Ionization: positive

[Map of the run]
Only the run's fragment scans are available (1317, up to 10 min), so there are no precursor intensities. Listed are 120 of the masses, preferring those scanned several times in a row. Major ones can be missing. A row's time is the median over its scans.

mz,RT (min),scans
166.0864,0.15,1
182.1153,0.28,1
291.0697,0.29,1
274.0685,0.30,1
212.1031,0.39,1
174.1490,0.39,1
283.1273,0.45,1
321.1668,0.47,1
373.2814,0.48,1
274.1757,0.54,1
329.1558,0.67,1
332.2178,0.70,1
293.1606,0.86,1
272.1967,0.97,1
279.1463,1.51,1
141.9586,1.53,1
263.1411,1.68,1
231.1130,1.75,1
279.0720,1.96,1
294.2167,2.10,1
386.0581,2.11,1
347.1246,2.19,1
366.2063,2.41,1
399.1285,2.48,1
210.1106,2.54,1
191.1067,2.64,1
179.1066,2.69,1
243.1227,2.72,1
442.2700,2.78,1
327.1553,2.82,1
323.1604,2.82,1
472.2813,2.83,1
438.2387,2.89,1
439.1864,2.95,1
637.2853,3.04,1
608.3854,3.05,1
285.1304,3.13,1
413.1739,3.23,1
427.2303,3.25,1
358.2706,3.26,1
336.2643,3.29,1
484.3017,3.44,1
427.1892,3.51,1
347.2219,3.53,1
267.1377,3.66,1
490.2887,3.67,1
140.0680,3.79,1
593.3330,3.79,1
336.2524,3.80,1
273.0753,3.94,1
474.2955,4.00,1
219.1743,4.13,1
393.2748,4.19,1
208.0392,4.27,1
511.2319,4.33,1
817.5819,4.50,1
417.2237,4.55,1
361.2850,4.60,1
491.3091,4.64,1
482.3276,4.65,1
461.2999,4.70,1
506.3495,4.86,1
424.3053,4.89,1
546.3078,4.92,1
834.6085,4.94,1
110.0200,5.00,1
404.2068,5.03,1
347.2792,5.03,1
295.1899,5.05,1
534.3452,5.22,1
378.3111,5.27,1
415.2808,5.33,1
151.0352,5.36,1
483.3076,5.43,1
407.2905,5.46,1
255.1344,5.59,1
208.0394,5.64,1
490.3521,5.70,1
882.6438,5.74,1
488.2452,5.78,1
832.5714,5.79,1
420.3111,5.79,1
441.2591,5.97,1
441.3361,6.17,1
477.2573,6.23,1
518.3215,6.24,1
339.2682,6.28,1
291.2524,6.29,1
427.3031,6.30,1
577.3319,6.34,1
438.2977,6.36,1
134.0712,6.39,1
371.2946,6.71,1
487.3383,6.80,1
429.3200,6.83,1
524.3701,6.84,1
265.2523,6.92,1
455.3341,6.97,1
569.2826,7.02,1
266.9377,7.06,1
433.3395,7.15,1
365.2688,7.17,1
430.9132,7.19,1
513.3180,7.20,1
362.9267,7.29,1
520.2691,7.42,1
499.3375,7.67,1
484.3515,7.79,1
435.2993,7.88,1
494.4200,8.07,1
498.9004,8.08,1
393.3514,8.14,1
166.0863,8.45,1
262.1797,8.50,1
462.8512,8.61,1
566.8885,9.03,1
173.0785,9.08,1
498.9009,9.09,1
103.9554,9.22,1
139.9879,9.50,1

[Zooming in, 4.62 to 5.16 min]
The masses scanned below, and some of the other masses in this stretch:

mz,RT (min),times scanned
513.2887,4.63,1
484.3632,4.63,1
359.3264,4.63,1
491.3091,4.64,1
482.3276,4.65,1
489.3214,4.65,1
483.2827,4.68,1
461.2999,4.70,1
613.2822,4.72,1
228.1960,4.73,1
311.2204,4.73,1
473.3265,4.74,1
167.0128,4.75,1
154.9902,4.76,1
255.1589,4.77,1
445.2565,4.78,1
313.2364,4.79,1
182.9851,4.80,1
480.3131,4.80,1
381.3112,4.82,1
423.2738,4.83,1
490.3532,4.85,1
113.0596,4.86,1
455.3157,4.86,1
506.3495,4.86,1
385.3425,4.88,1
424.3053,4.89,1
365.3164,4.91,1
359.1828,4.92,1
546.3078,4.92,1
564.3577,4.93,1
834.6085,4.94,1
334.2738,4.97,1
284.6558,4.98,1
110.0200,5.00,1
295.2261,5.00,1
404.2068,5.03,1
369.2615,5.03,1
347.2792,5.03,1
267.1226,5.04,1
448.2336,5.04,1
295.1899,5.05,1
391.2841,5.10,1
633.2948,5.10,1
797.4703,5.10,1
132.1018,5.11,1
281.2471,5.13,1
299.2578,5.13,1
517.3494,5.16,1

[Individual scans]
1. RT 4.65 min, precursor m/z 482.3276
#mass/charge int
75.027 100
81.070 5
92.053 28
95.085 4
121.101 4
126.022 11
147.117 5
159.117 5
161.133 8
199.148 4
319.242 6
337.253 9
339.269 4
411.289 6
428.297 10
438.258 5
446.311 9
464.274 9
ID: [M+H]+ of C27H47NO4S; best candidate, uncertain: CSCCNC(=O)CCC(C)C1CCC2C3C(O)C(O)C4CC(O)CCC4(C)C3CCC12C. Likely class: Steroids and steroid derivatives.
Chance of each structure for C27H47NO4S [M+H]+: 0.55 CSCCNC(=O)CCC(C)C1CCC2C3C(O)C(O)C4CC(O)CCC4(C)C3CCC12C; 0.17 CSCCNC(=O)CCC(C)C1CCC2C3C(O)CC4CC(O)CCC4(C)C3CC(O)C12C; 0.28 not listed
Peaks: m/z 75.027 C3H7S+; m/z 81.070 C6H9+; m/z 92.053 C3H10NS+; m/z 95.085 C7H11+; m/z 126.022 C2H8NO3S+; m/z 147.117 C11H15+; m/z 159.117 C12H15+; m/z 161.133 C12H17+; m/z 199.148 C15H19+; m/z 319.242 C24H31+; m/z 337.253 C24H33O+; m/z 339.269 C24H35O+; m/z 428.297 C27H42NOS+ (3 H2O lost); m/z 446.311 C27H44NO2S+ (2 H2O lost)

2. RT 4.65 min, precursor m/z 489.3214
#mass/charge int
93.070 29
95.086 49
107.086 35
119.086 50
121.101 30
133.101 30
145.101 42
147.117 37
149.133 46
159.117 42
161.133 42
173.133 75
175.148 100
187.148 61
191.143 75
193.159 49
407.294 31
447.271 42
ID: Small ions: 173.133 C13H17+, 161.133 C12H17+, 159.117 C12H15+, 149.133 C11H17+, 147.117 C11H15+, 145.101 C11H13+, 133.101 C10H13+, 121.101 C9H13+, 119.086 C9H11+, 107.086 C8H11+, 95.086 C7H11+, 93.070 C7H9+.

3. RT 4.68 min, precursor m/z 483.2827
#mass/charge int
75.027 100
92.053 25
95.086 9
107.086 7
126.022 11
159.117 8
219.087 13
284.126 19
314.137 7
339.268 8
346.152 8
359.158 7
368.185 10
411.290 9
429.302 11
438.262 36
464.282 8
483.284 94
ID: The ion is C26H40N2NaO5+. This ion alone may not settle the call.

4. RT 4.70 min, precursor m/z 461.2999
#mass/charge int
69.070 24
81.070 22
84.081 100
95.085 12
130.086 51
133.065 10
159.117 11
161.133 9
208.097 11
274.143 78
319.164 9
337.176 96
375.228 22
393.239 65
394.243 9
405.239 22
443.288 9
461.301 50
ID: Likely formula C26H40N2O5 ([M+H]+, ion C26H41N2O5+).
Peaks: m/z 69.070 C5H9+; m/z 81.070 C6H9+; m/z 84.081 C5H10N+; m/z 95.085 C7H11+; m/z 130.086 C6H12NO2+; m/z 133.065 C9H9O+; m/z 159.117 C12H15+; m/z 161.133 C12H17+; m/z 208.097 C11H14NO3+; m/z 274.143 C16H20NO3+ (C10H21NO2 lost); m/z 319.164 C17H23N2O4+ (C9H18O lost); m/z 337.176 C17H25N2O5+ (C9H16 lost); m/z 375.228 C21H31N2O4+ (C5H10O lost); m/z 393.239 C21H33N2O5+ (C5H8 lost); m/z 405.239 C22H33N2O5+ (C4H8 lost); m/z 461.301 C26H41N2O5+ precursor

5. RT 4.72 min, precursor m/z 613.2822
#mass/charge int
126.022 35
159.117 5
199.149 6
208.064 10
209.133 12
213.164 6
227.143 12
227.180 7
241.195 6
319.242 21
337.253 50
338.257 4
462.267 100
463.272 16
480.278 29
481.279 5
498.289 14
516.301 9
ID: The ion is C26H49N2O10S2+. Likely class: Steroids and steroid derivatives.
Peaks: m/z 126.022 C2H8NO3S+; m/z 159.117 C12H15+; m/z 199.149 C15H19+; m/z 208.064 C7H14NO4S+; m/z 209.133 C16H17+; m/z 213.164 C16H21+; m/z 227.143 C16H19O+; m/z 227.180 C17H23+; m/z 241.195 C18H25+; m/z 480.278 C22H42NO10+ (C4H7NS2 lost); m/z 516.301 C26H46NO7S+ (H3NO3S lost)

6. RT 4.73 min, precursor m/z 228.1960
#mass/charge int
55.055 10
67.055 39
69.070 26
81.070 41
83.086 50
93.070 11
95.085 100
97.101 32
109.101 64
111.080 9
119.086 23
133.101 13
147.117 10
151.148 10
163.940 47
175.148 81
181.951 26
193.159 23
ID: The ion is C13H26NO2+.
Peaks: m/z 55.055 C4H7+ (C9H19NO2 lost); m/z 67.055 C5H7+ (C8H19NO2 lost); m/z 69.070 C5H9+ (C8H17NO2 lost); m/z 81.070 C6H9+ (C7H17NO2 lost); m/z 83.086 C6H11+ (C7H15NO2 lost); m/z 93.070 C7H9+; m/z 95.085 C7H11+ (C6H15NO2 lost); m/z 97.101 C7H13+ (C6H13NO2 lost); m/z 109.101 C8H13+ (C5H13NO2 lost); m/z 111.080 C7H11O+ (C6H15NO lost); m/z 119.086 C9H11+; m/z 133.101 C10H13+; m/z 147.117 C11H15+; m/z 151.148 C11H19+ (C2H7NO2 lost); m/z 175.148 C13H19+ (2 H2O + NH3 lost); m/z 193.159 C13H21O+ (H2O + NH3 lost)

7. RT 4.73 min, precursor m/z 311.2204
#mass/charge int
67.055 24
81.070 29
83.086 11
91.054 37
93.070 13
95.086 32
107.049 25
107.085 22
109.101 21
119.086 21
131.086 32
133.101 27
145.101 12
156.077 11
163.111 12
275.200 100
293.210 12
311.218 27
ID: The ion is C18H31O4+. Likely class: Fatty Acyls.
Peaks: m/z 67.055 C5H7+; m/z 81.070 C6H9+; m/z 83.086 C6H11+; m/z 91.054 C7H7+; m/z 93.070 C7H9+; m/z 95.086 C7H11+; m/z 107.049 C7H7O+; m/z 107.085 C8H11+; m/z 109.101 C8H13+; m/z 119.086 C9H11+ (C9H20O4 lost); m/z 131.086 C10H11+; m/z 133.101 C10H13+ (C8H18O4 lost); m/z 145.101 C11H13+; m/z 163.111 C11H15O+ (C7H16O3 lost); m/z 275.200 C18H27O2+ (2 H2O lost); m/z 293.210 C18H29O3+ (H2O lost)

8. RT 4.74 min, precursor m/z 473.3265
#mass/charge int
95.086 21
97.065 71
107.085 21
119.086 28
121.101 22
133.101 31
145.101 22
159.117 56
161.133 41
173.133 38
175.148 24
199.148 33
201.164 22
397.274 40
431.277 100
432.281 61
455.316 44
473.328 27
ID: The ion is C29H45O5+.
Peaks: m/z 95.086 C7H11+; m/z 97.065 C6H9O+; m/z 107.085 C8H11+; m/z 119.086 C9H11+; m/z 121.101 C9H13+; m/z 133.101 C10H13+; m/z 145.101 C11H13+; m/z 159.117 C12H15+; m/z 161.133 C12H17+; m/z 173.133 C13H17+; m/z 175.148 C13H19+; m/z 199.148 C15H19+; m/z 201.164 C15H21+; m/z 397.274 C26H37O3+ (C3H8O2 lost); m/z 455.316 C29H43O4+ (H2O lost); m/z 473.328 C29H45O5+ precursor

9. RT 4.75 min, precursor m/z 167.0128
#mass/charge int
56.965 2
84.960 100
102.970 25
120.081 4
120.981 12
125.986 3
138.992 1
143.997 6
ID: Reads as inorganic or metal-containing ion.

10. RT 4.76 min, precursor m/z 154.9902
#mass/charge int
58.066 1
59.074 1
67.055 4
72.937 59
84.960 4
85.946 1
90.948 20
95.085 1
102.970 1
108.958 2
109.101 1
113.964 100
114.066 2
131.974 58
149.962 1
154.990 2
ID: Reads as inorganic or metal-containing ion.

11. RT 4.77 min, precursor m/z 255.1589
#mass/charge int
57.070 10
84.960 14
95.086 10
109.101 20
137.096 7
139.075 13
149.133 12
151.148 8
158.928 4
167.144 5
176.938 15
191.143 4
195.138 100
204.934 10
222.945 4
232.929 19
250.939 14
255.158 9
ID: Likely formula C14H22O4 ([M+H]+, ion C14H23O4+).
Peaks: m/z 57.070 C4H9+ (C10H14O4 lost); m/z 95.086 C7H11+ (C7H12O4 lost); m/z 109.101 C8H13+ (C6H10O4 lost); m/z 137.096 C9H13O+ (C5H10O3 lost); m/z 139.075 C8H11O2+ (C6H12O2 lost); m/z 149.133 C11H17+ (C3H6O4 lost); m/z 151.148 C11H19+ (C3H4O4 lost); m/z 167.144 C11H19O+ (C3H4O3 lost); m/z 195.138 C12H19O2+ (C2H4O2 lost); m/z 255.158 C14H23O4+ precursor

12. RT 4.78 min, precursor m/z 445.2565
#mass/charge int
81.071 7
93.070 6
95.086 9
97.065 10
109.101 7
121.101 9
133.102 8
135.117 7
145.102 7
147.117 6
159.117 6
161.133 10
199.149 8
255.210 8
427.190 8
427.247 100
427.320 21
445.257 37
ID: Likely formula C24H38O6 ([M+Na]+, ion C24H38NaO6+). Likely class: Steroids and steroid derivatives.
Chance of each structure for C24H38O6 [M+Na]+: 0.08 CC12CCC(O)CC1CC(O)C1C2CCC2(C)C(C(CCC(=O)O)C(=O)O)CCC12 (in silico); 0.04 CC(CCC(=O)O)C1CCC2C3C(=O)C(O)C4CC(O)CCC4(C)C3CC(O)C12C; 0.03 CC(CCC(=O)O)C1CCC2C3C(O)CC4CC(O)CCC4(C)C3C(=O)C(O)C12C; 0.85 not listed
Peaks: m/z 81.071 C6H9+; m/z 93.070 C7H9+; m/z 95.086 C7H11+; m/z 97.065 C6H9O+; m/z 109.101 C8H13+; m/z 121.101 C9H13+; m/z 133.102 C10H13+; m/z 135.117 C10H15+; m/z 145.102 C11H13+; m/z 147.117 C11H15+; m/z 159.117 C12H15+; m/z 161.133 C12H17+; m/z 199.149 C15H19+; m/z 255.210 C19H27+ (C5H11NaO6 lost); m/z 427.247 C24H36NaO5+ (H2O lost); m/z 445.257 C24H38NaO6+ precursor

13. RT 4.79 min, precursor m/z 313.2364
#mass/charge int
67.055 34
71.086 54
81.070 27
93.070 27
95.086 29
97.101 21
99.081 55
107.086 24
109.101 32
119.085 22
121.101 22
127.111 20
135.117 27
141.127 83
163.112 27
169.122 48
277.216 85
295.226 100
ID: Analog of FA 18:2;O; mass difference +15.9949, +O. Likely C18H32O4, observed as [M+H]+. The scaffold is a hypothesis.
Peaks: m/z 67.055 C5H7+; m/z 71.086 C5H11+; m/z 81.070 C6H9+; m/z 93.070 C7H9+; m/z 95.086 C7H11+; m/z 97.101 C7H13+; m/z 99.081 C6H11O+; m/z 107.086 C8H11+; m/z 109.101 C8H13+; m/z 119.085 C9H11+; m/z 121.101 C9H13+ (C9H20O4 lost); m/z 127.111 C8H15O+ (C10H18O3 lost); m/z 135.117 C10H15+ (C8H18O4 lost); m/z 163.112 C11H15O+; m/z 169.122 C10H17O2+ (C8H16O2 lost); m/z 277.216 C18H29O2+ (2 H2O lost); m/z 295.226 C18H31O3+ (H2O lost)

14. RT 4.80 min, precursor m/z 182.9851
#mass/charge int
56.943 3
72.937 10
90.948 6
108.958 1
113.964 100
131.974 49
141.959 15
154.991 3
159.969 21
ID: Reads as inorganic or metal-containing ion.

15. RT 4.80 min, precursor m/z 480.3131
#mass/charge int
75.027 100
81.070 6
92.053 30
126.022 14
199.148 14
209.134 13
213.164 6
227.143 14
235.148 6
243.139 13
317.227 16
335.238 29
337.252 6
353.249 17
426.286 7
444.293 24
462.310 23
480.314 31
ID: Tentatively CSCCNC(=O)CCC(C)C1CCC2C3C(=O)CC4CC(O)CCC4(C)C3CC(O)C12C or a related isomer (C27H45NO4S, [M+H]+). Likely class: Steroids and steroid derivatives.
Chance of each structure for C27H45NO4S [M+H]+: 0.32 CSCCNC(=O)CCC(C)C1CCC2C3C(=O)CC4CC(O)CCC4(C)C3CC(O)C12C; 0.68 not listed
Peaks: m/z 75.027 C3H7S+; m/z 81.070 C6H9+; m/z 92.053 C3H10NS+; m/z 126.022 C2H8NO3S+; m/z 199.148 C15H19+; m/z 209.134 C16H17+; m/z 213.164 C16H21+; m/z 227.143 C16H19O+; m/z 235.148 C18H19+; m/z 243.139 C16H19O2+; m/z 317.227 C24H29+; m/z 335.238 C24H31O+; m/z 337.252 C24H33O+; m/z 353.249 C24H33O2+; m/z 444.293 C27H42NO2S+ (2 H2O lost); m/z 480.314 C27H46NO4S+ precursor

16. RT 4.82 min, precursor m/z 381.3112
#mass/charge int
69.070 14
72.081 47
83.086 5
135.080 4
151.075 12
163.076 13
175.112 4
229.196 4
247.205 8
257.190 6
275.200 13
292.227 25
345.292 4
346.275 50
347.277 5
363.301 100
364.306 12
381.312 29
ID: Likely formula C22H40N2O3 ([M+H]+, ion C22H41N2O3+).
Peaks: m/z 69.070 C5H9+; m/z 72.081 C4H10N+; m/z 83.086 C6H11+; m/z 135.080 C9H11O+; m/z 151.075 C9H11O2+; m/z 163.076 C10H11O2+; m/z 175.112 C12H15O+; m/z 247.205 C17H27O+ (C5H14N2O2 lost); m/z 292.227 C18H30NO2+ (C4H11NO lost); m/z 346.275 C22H36NO2+ (H2O + NH3 lost); m/z 363.301 C22H39N2O2+ (H2O lost); m/z 381.312 C22H41N2O3+ precursor

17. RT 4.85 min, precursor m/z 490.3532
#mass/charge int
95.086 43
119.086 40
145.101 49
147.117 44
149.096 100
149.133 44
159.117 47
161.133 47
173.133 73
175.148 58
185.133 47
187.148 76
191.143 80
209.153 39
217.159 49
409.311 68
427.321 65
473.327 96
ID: The ion is C29H48NO5+.
Peaks: m/z 95.086 C7H11+; m/z 119.086 C9H11+; m/z 145.101 C11H13+; m/z 147.117 C11H15+; m/z 149.096 C10H13O+; m/z 149.133 C11H17+; m/z 159.117 C12H15+; m/z 161.133 C12H17+; m/z 173.133 C13H17+; m/z 175.148 C13H19+; m/z 185.133 C14H17+; m/z 187.148 C14H19+; m/z 191.143 C13H19O+; m/z 209.153 C13H21O2+; m/z 217.159 C15H21O+; m/z 409.311 C28H41O2+; m/z 427.321 C28H43O3+ (CH5NO2 lost); m/z 473.327 C29H45O5+ (NH3 lost)

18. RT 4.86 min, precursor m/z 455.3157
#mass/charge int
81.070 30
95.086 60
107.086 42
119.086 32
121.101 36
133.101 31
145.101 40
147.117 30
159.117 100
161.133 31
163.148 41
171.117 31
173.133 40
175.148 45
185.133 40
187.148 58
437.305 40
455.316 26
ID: Level 3: related to the [M+H-H2O]+ ion of Asiatic Acid, CC1CCC2(C(=O)O)CCC3(C)C(=CCC4C5(C)CC(O)C(O)C(C)(CO)C5CCC43C)C2C1C, with -CH4 (-16.0313 Da). That gives C29H43O4+. The formula is firmer than the structure.
Peaks: m/z 81.070 C6H9+; m/z 95.086 C7H11+; m/z 107.086 C8H11+; m/z 119.086 C9H11+; m/z 121.101 C9H13+; m/z 133.101 C10H13+; m/z 145.101 C11H13+; m/z 147.117 C11H15+; m/z 159.117 C12H15+; m/z 161.133 C12H17+; m/z 163.148 C12H19+; m/z 171.117 C13H15+; m/z 173.133 C13H17+; m/z 175.148 C13H19+; m/z 185.133 C14H17+; m/z 187.148 C14H19+; m/z 437.305 C29H41O3+ (H2O lost); m/z 455.316 C29H43O4+ precursor

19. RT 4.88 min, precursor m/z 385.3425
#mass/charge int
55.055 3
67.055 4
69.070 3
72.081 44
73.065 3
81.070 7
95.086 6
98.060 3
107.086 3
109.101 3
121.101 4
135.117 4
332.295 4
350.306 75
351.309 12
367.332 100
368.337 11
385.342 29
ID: Likely formula C22H44N2O3 ([M+H]+, ion C22H45N2O3+).
Peaks: m/z 72.081 C4H10N+; m/z 81.070 C6H9+; m/z 95.086 C7H11+; m/z 121.101 C9H13+; m/z 135.117 C10H15+; m/z 332.295 C22H38NO+ (2 H2O + NH3 lost); m/z 350.306 C22H40NO2+ (H2O + NH3 lost); m/z 367.332 C22H43N2O2+ (H2O lost); m/z 385.342 C22H45N2O3+ precursor

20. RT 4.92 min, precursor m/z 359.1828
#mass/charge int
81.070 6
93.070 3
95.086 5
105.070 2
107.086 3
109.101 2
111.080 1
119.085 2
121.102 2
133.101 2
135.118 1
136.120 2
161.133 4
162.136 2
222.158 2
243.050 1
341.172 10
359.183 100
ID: Likely formula C19H28O5 ([M+Na]+, ion C19H28NaO5+).
Peaks: m/z 81.070 C6H9+; m/z 93.070 C7H9+; m/z 95.086 C7H11+; m/z 105.070 C8H9+; m/z 107.086 C8H11+; m/z 109.101 C8H13+; m/z 111.080 C7H11O+; m/z 119.085 C9H11+; m/z 121.102 C9H13+; m/z 133.101 C10H13+; m/z 135.118 C10H15+; m/z 161.133 C12H17+ (C7H11NaO5 lost); m/z 341.172 C19H26NaO4+ (H2O lost); m/z 359.183 C19H28NaO5+ precursor

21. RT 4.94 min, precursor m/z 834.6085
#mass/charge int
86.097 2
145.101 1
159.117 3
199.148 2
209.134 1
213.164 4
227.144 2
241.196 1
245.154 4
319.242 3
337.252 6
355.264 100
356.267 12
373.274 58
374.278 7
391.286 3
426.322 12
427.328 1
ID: The ion is C48H84NO10+.
Peaks: m/z 337.252 C24H33O+; m/z 355.264 C24H35O2+; m/z 373.274 C24H37O3+; m/z 426.322 C24H44NO5+

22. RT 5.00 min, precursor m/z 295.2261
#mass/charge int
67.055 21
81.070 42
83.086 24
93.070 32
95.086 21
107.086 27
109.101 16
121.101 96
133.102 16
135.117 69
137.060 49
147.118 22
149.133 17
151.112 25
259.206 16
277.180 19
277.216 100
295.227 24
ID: The ion is C18H31O3+.
Peaks: m/z 67.055 C5H7+; m/z 81.070 C6H9+; m/z 83.086 C6H11+; m/z 93.070 C7H9+; m/z 95.086 C7H11+; m/z 107.086 C8H11+ (C10H20O3 lost); m/z 109.101 C8H13+ (C10H18O3 lost); m/z 121.101 C9H13+ (C9H18O3 lost); m/z 133.102 C10H13+ (C8H18O3 lost); m/z 135.117 C10H15+ (C8H16O3 lost); m/z 137.060 C8H9O2+ (C10H22O lost); m/z 147.118 C11H15+ (C7H16O3 lost); m/z 149.133 C11H17+ (C7H14O3 lost); m/z 151.112 C10H15O+ (C8H16O2 lost); m/z 259.206 C18H27O+ (2 H2O lost); m/z 277.216 C18H29O2+ (H2O lost); m/z 295.227 C18H31O3+ precursor

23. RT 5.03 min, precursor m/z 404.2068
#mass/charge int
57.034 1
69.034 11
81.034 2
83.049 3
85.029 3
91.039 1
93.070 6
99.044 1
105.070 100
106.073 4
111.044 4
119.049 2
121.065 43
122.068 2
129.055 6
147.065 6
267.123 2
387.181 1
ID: Likely formula C22H26O6 ([M+NH4]+, ion C22H30NO6+).
Chance of each structure for C22H26O6 [M+NH4]+: 0.47 Cc1ccc(C2OC3COC(c4ccc(C)cc4)OC3C(C(O)CO)O2)cc1; 0.09 Cc1ccc(C2OCC(C(O)C(O)C3COC(c4ccc(C)cc4)O3)O2)cc1; 0.04 Cc1ccccc1C1OC2COC(c3ccccc3C)OC2C(C(O)CO)O1; 0.03 Cc1ccc(C2OCC(C3OC(c4ccc(C)cc4)OC3C(O)CO)O2)cc1; 0.37 not listed
Peaks: m/z 69.034 C4H5O+; m/z 93.070 C7H9+; m/z 105.070 C8H9+; m/z 121.065 C8H9O+; m/z 129.055 C6H9O3+; m/z 147.065 C6H11O4+

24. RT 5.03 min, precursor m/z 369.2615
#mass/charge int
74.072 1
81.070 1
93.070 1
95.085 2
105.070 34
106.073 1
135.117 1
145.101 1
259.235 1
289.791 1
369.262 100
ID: Likely formula C19H38O5 ([M+Na]+, ion C19H38NaO5+). Likely class: Fatty Acyls. This ion alone may not settle the call.
Peaks: m/z 95.085 C7H11+; m/z 105.070 C8H9+; m/z 369.262 C19H38NaO5+ precursor

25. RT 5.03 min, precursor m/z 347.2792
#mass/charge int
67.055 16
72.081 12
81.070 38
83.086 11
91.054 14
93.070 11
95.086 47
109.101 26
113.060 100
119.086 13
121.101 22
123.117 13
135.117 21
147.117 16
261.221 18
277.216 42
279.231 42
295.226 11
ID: Appears at about the same time as scan 24, and together they fit one molecule, C19H38O5, as [M+Na]+ there and [M+H]+ here. The ion is then C19H39O5+.
Peaks: m/z 67.055 C5H7+; m/z 81.070 C6H9+; m/z 83.086 C6H11+; m/z 91.054 C7H7+; m/z 93.070 C7H9+; m/z 95.086 C7H11+; m/z 109.101 C8H13+; m/z 113.060 C6H9O2+; m/z 119.086 C9H11+; m/z 121.101 C9H13+; m/z 123.117 C9H15+; m/z 135.117 C10H15+; m/z 147.117 C11H15+; m/z 261.221 C18H29O+; m/z 277.216 C18H29O2+; m/z 279.231 C18H31O2+; m/z 295.226 C18H31O3+

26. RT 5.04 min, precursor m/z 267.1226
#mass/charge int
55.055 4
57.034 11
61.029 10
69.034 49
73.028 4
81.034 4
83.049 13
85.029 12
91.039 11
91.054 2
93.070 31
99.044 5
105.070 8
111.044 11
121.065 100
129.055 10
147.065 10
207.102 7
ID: The ion is C14H19O5+.
Chance of each structure for C14H20O6 [M+H-H2O]+: 0.06 Cc1ccc(C2OC(CO)C(O)C(C(O)CO)O2)cc1; 0.06 Cc1ccc(C2OCC(O)C(C(O)C(O)CO)O2)cc1; 0.88 not listed
Peaks: m/z 55.055 C4H7+; m/z 57.034 C3H5O+; m/z 61.029 C2H5O2+; m/z 69.034 C4H5O+ (C10H14O4 lost); m/z 81.034 C5H5O+ (C9H14O4 lost); m/z 83.049 C5H7O+ (C9H12O4 lost); m/z 85.029 C4H5O2+ (C10H14O3 lost); m/z 91.039 C3H7O3+ (C11H12O2 lost); m/z 93.070 C7H9+ (C7H10O5 lost); m/z 99.044 C5H7O2+ (C9H12O3 lost); m/z 105.070 C8H9+ (C6H10O5 lost); m/z 111.044 C6H7O2+ (C8H12O3 lost); m/z 121.065 C8H9O+ (C6H10O4 lost); m/z 129.055 C6H9O3+ (C8H10O2 lost); m/z 147.065 C6H11O4+ (C8H8O lost); m/z 207.102 C12H15O3+ (C2H4O2 lost)

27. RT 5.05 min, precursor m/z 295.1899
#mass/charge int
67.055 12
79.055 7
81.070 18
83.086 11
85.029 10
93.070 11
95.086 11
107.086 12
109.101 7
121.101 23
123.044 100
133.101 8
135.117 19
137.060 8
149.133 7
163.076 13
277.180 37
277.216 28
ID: Likely formula C17H26O4 ([M+H]+, ion C17H27O4+).
Chance of each structure for C17H26O4 [M+H]+: 0.17 O=C(O)CCCCCCCCCCc1cc(O)cc(O)c1 (in silico); 0.08 11-(3,4-dihydroxyphenyl)undecanoic acid, O=C(O)CCCCCCCCCCc1ccc(O)c(O)c1; 0.75 not listed
Peaks: m/z 67.055 C5H7+; m/z 79.055 C6H7+; m/z 81.070 C6H9+; m/z 83.086 C6H11+; m/z 85.029 C4H5O2+; m/z 93.070 C7H9+; m/z 95.086 C7H11+; m/z 107.086 C8H11+ (C9H16O4 lost); m/z 109.101 C8H13+ (C9H14O4 lost); m/z 121.101 C9H13+ (C8H14O4 lost); m/z 123.044 C7H7O2+ (C10H20O2 lost); m/z 133.101 C10H13+ (C7H14O4 lost); m/z 135.117 C10H15+ (C7H12O4 lost); m/z 137.060 C8H9O2+ (C9H18O2 lost); m/z 149.133 C11H17+ (C6H10O4 lost); m/z 163.076 C10H11O2+ (C7H16O2 lost); m/z 277.180 C17H25O3+ (H2O lost)

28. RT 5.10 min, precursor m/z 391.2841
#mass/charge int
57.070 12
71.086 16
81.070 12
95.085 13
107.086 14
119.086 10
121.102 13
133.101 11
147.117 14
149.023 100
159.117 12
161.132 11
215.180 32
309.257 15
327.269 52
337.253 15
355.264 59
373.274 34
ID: The ion is C24H39O4+. Likely class: Steroids and steroid derivatives.
Peaks: m/z 57.070 C4H9+; m/z 71.086 C5H11+; m/z 81.070 C6H9+; m/z 95.085 C7H11+; m/z 107.086 C8H11+; m/z 119.086 C9H11+; m/z 121.102 C9H13+; m/z 133.101 C10H13+; m/z 147.117 C11H15+; m/z 149.023 C8H5O3+; m/z 159.117 C12H15+; m/z 161.132 C12H17+; m/z 215.180 C16H23+ (C8H16O4 lost); m/z 309.257 C23H33+; m/z 327.269 C23H35O+ (CH2O2 + H2O lost); m/z 337.253 C24H33O+ (3 H2O lost); m/z 355.264 C24H35O2+ (2 H2O lost); m/z 373.274 C24H37O3+ (H2O lost)

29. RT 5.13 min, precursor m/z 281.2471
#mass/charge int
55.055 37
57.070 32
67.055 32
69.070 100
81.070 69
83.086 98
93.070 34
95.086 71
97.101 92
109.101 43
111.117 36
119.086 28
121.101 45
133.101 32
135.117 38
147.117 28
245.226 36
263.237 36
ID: The ion is C18H33O2+. Likely class: Fatty Acyls.
Peaks: m/z 55.055 C4H7+; m/z 57.070 C4H9+; m/z 67.055 C5H7+; m/z 69.070 C5H9+; m/z 81.070 C6H9+; m/z 83.086 C6H11+ (C12H22O2 lost); m/z 93.070 C7H9+ (C11H24O2 lost); m/z 95.086 C7H11+ (C11H22O2 lost); m/z 97.101 C7H13+ (C11H20O2 lost); m/z 109.101 C8H13+ (C10H20O2 lost); m/z 111.117 C8H15+ (C10H18O2 lost); m/z 119.086 C9H11+; m/z 121.101 C9H13+ (C9H20O2 lost); m/z 133.101 C10H13+; m/z 135.117 C10H15+ (C8H18O2 lost); m/z 147.117 C11H15+; m/z 245.226 C18H29+ (2 H2O lost); m/z 263.237 C18H31O+ (H2O lost)

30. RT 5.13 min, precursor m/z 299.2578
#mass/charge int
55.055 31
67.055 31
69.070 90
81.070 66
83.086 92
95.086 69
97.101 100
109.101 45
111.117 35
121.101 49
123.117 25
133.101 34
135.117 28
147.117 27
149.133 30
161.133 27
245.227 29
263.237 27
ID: The ion is C18H35O3+.
Peaks: m/z 55.055 C4H7+; m/z 67.055 C5H7+; m/z 69.070 C5H9+; m/z 81.070 C6H9+; m/z 83.086 C6H11+; m/z 95.086 C7H11+; m/z 97.101 C7H13+; m/z 109.101 C8H13+ (C10H22O3 lost); m/z 111.117 C8H15+ (C10H20O3 lost); m/z 121.101 C9H13+; m/z 123.117 C9H15+ (C9H20O3 lost); m/z 133.101 C10H13+; m/z 135.117 C10H15+; m/z 147.117 C11H15+; m/z 149.133 C11H17+; m/z 161.133 C12H17+; m/z 245.227 C18H29+ (3 H2O lost); m/z 263.237 C18H31O+ (2 H2O lost)

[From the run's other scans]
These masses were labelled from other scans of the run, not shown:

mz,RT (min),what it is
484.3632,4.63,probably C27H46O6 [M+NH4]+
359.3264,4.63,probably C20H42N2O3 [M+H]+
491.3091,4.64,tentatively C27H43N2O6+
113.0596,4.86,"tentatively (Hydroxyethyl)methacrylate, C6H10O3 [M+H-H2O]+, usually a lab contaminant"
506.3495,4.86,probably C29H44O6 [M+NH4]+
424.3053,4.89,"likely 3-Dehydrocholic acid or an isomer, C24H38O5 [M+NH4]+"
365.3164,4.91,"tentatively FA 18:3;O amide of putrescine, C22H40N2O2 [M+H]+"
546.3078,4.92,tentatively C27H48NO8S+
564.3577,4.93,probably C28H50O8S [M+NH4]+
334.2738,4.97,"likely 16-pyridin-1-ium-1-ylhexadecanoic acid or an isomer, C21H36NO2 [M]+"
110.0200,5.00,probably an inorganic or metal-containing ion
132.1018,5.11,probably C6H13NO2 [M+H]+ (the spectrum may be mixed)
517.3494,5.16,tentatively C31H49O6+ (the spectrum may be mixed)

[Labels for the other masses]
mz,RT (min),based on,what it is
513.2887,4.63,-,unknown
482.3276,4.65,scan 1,"tentatively CSCCNC(=O)CCC(C)C1CCC2C3C(O)C(O)C4CC(O)CCC4(C)C3CCC12C, C27H47NO4S [M+H]+"
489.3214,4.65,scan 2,unknown
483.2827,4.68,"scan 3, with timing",probably [M+Na]+ of the molecule that gives 461.2999 (C26H40N2O5)
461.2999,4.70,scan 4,probably C26H40N2O5 [M+H]+
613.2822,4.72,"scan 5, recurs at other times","C26H49N2O10S2+ (perhaps background, or a peak's tail)"
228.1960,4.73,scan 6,C13H26NO2+
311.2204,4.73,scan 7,C18H31O4+
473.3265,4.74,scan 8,C29H45O5+
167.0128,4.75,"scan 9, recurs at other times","probably an inorganic or metal-containing ion (perhaps background, or a peak's tail)"
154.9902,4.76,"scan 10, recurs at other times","probably an inorganic or metal-containing ion (perhaps background, or a peak's tail)"
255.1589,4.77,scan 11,probably C14H22O4 [M+H]+
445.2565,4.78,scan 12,probably C24H38O6 [M+Na]+
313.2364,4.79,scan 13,probably C18H32O4 [M+H]+
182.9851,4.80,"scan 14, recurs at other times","probably an inorganic or metal-containing ion (perhaps background, or a peak's tail)"
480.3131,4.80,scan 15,"tentatively CSCCNC(=O)CCC(C)C1CCC2C3C(=O)CC4CC(O)CCC4(C)C3CC(O)C12C or an isomer, C27H45NO4S [M+H]+"
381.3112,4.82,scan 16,probably C22H40N2O3 [M+H]+
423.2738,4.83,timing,probably [M+H]+ of the molecule that gives 445.2565 (C24H38O6)
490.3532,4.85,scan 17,C29H48NO5+
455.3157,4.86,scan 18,C29H43O4+
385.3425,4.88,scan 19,probably C22H44N2O3 [M+H]+
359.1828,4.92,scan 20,probably C19H28O5 [M+Na]+
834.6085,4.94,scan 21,C48H84NO10+
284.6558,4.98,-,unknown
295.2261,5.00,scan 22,C18H31O3+
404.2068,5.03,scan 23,probably C22H26O6 [M+NH4]+
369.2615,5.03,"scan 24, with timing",probably [M+Na]+ of the molecule that gives 347.2792 (C19H38O5)
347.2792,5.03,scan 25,probably C19H38O5 [M+H]+
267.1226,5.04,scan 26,C14H19O5+
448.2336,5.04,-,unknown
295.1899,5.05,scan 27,probably C17H26O4 [M+H]+
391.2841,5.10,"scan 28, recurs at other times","C24H39O4+ (perhaps background, or a peak's tail)"
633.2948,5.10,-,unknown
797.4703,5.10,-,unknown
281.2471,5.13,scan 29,C18H33O2+
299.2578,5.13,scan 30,C18H35O3+

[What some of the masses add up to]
- At 4.70 min, 2 masses probably come from one molecule, C26H40N2O5: 461.2999 [M+H]+ and 483.2827 [M+Na]+.
- At 4.78 min, 2 masses probably come from one molecule, C24H38O6: 445.2565 [M+Na]+ and 423.2738 [M+H]+.
- At 5.03 min, 2 masses probably come from one molecule, C19H38O5: 347.2792 [M+H]+ and 369.2615 [M+Na]+.